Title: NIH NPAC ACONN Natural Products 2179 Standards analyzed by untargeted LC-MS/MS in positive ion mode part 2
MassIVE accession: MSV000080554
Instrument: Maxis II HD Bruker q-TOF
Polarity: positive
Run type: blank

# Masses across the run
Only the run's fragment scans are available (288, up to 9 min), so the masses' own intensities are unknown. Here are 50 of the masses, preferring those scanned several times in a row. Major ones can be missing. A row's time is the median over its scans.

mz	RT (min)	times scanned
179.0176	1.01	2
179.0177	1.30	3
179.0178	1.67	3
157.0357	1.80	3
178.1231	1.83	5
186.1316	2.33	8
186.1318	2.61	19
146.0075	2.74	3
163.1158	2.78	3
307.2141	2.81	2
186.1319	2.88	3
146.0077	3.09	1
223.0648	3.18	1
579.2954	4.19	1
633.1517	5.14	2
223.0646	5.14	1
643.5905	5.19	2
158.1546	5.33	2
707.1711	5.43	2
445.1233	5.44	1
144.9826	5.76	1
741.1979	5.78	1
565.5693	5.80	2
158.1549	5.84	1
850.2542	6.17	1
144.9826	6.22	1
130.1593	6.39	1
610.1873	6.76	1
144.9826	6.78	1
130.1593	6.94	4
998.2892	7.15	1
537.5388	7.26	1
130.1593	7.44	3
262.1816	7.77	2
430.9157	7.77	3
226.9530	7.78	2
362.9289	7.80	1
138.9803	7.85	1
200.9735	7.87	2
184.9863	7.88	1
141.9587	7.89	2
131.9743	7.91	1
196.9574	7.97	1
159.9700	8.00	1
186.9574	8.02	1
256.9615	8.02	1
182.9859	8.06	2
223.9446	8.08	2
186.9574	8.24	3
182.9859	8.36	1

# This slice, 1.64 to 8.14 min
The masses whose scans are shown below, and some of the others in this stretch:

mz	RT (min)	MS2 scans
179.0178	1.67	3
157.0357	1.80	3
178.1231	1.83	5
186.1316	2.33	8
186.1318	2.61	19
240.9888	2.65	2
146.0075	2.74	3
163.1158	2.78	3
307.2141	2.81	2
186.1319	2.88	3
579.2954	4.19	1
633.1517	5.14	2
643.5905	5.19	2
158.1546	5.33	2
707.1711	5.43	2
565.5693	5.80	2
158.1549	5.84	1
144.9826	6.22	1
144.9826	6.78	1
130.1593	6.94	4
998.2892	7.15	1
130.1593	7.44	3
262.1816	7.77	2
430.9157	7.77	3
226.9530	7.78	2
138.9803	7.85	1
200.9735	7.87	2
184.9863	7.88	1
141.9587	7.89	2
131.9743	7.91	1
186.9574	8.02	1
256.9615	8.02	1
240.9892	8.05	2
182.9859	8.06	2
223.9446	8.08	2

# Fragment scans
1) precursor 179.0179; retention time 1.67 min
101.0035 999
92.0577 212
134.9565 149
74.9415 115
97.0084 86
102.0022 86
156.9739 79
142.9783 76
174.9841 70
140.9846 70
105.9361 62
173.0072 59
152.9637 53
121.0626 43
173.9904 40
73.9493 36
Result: The ion is C4H12NaO2S2+. This ion alone may not settle the call.

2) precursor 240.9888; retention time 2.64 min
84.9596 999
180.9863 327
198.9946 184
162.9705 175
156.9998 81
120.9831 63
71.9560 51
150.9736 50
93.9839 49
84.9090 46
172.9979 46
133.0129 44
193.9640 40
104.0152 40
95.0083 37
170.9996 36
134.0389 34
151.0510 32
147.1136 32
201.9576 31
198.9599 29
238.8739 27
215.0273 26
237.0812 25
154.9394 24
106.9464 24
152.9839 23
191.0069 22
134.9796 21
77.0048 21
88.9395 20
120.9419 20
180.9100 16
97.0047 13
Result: Reads as inorganic or metal-containing ion.

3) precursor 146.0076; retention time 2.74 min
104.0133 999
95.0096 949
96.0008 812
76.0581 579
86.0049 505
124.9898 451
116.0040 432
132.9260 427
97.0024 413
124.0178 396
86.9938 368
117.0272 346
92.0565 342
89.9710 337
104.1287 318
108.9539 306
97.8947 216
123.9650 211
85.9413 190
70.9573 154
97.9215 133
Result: Reads as inorganic or metal-containing ion. A better scan would help confirm this.

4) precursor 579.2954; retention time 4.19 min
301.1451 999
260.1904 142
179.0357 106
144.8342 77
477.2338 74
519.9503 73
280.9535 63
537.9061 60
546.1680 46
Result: [2M+Na]+ of C16H22O4; a weak lead is Butyl isobutyl phthalate, CCCCOC(=O)c1ccccc1C(=O)OCC(C)C or something close to it. Class: Benzene and substituted derivatives. This ion alone may not settle the call.

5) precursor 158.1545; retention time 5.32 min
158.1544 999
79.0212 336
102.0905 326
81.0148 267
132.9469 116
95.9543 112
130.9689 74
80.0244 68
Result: Mass differences fit C4H8 to 102.0905. Ion formula probably C9H20NO+. A better scan would help confirm this.

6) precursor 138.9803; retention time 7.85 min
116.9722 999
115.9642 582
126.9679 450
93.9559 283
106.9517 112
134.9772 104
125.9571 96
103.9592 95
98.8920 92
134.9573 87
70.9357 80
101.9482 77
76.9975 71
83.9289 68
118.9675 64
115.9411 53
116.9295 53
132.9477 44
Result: Reads as inorganic or metal-containing ion.

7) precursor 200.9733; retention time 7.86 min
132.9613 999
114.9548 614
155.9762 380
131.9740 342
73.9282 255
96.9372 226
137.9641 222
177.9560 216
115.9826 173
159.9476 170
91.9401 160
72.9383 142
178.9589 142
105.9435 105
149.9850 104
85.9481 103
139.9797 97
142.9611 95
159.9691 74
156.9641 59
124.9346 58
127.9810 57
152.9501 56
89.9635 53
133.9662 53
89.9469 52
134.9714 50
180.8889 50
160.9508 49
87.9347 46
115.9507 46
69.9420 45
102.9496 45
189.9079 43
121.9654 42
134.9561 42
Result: Reads as inorganic or metal-containing ion. A better scan would help confirm this.

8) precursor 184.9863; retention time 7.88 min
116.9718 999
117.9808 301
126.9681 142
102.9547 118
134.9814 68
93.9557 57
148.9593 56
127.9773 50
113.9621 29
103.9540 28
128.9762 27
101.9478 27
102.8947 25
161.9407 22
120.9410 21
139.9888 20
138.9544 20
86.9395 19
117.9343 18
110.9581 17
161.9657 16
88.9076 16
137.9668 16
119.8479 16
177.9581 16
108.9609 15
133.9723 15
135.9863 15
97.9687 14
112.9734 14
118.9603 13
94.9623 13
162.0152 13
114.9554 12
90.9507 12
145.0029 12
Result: Reads as inorganic or metal-containing ion.

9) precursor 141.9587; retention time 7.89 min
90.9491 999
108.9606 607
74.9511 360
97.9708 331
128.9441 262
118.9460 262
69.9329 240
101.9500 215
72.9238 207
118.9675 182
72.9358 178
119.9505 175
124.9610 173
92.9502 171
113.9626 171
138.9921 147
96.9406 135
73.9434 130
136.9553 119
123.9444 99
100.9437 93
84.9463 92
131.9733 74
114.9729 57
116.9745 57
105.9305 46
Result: Reads as inorganic or metal-containing ion.

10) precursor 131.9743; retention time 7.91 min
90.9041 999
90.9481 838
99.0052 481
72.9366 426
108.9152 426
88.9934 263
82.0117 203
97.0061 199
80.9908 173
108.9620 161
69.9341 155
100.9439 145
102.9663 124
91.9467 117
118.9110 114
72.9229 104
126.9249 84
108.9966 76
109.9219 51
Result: Reads as inorganic or metal-containing ion. A better scan would help confirm this.

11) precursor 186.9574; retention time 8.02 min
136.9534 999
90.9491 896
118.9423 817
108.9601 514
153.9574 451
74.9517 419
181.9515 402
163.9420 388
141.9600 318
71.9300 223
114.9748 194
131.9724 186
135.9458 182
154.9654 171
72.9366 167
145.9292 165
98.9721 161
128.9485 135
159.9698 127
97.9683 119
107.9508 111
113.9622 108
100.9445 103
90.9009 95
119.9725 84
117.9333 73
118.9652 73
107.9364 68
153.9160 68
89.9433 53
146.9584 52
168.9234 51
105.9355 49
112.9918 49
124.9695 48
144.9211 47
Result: Reads as inorganic or metal-containing ion.

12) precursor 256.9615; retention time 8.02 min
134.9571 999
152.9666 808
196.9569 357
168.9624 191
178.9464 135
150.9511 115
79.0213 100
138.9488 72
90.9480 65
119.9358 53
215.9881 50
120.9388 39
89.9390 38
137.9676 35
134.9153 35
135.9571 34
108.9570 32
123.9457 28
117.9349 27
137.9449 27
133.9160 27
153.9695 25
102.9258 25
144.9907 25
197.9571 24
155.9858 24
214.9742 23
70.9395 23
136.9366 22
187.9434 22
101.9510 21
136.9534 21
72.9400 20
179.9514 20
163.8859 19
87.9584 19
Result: Reads as inorganic or metal-containing ion.

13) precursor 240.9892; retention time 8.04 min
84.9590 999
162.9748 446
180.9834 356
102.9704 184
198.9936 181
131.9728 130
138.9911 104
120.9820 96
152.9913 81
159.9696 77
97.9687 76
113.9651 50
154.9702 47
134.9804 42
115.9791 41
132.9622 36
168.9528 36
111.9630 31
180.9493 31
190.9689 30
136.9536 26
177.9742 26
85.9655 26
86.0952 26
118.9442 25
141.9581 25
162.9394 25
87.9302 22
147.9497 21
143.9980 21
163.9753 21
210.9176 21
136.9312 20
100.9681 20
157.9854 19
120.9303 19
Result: Reads as inorganic or metal-containing ion.

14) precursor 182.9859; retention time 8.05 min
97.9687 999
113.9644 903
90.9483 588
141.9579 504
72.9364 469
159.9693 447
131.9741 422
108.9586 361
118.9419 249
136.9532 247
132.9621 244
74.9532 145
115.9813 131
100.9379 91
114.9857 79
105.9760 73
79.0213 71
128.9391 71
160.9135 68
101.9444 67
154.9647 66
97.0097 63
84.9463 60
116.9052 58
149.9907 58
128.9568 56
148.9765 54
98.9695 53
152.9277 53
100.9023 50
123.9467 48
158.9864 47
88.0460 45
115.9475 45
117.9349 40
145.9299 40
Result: Reads as inorganic or metal-containing ion.

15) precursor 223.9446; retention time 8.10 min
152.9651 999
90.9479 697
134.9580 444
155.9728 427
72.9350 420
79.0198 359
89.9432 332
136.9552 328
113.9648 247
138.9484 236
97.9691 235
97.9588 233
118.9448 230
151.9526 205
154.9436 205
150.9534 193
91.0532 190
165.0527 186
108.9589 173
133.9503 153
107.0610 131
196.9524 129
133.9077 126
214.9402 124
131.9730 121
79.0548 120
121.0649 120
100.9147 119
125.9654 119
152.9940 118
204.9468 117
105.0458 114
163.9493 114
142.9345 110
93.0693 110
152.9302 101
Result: Reads as inorganic or metal-containing ion. A better scan would help confirm this.

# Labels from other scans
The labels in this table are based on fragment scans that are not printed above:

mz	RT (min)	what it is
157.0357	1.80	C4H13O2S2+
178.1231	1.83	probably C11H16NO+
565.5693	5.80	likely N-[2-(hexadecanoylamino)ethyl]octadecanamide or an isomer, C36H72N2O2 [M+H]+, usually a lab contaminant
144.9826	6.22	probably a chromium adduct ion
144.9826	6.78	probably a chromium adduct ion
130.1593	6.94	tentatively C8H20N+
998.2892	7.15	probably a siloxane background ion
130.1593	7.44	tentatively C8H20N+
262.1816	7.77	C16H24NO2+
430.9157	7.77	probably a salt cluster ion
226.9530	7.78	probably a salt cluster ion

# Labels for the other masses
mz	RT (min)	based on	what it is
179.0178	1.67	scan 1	probably C4H12NaO2S2+
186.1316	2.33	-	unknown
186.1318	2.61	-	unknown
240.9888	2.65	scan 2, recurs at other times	probably an inorganic or metal-containing ion (perhaps background, or a peak's tail)
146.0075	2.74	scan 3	probably an inorganic or metal-containing ion
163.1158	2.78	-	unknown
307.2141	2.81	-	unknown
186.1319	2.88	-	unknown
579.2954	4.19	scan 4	tentatively Butyl isobutyl phthalate or an isomer, C16H22O4 [2M+Na]+, usually a lab contaminant
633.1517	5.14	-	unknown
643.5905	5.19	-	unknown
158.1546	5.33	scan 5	tentatively C9H20NO+
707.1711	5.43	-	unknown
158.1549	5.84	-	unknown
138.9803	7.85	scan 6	probably an inorganic or metal-containing ion
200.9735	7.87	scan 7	probably an inorganic or metal-containing ion
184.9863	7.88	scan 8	probably an inorganic or metal-containing ion
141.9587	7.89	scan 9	probably an inorganic or metal-containing ion
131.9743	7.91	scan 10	probably an inorganic or metal-containing ion
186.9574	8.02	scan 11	probably an inorganic or metal-containing ion
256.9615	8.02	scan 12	probably an inorganic or metal-containing ion
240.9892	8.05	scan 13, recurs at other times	probably an inorganic or metal-containing ion (perhaps background, or a peak's tail)
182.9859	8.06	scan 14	probably an inorganic or metal-containing ion
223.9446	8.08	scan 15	probably an inorganic or metal-containing ion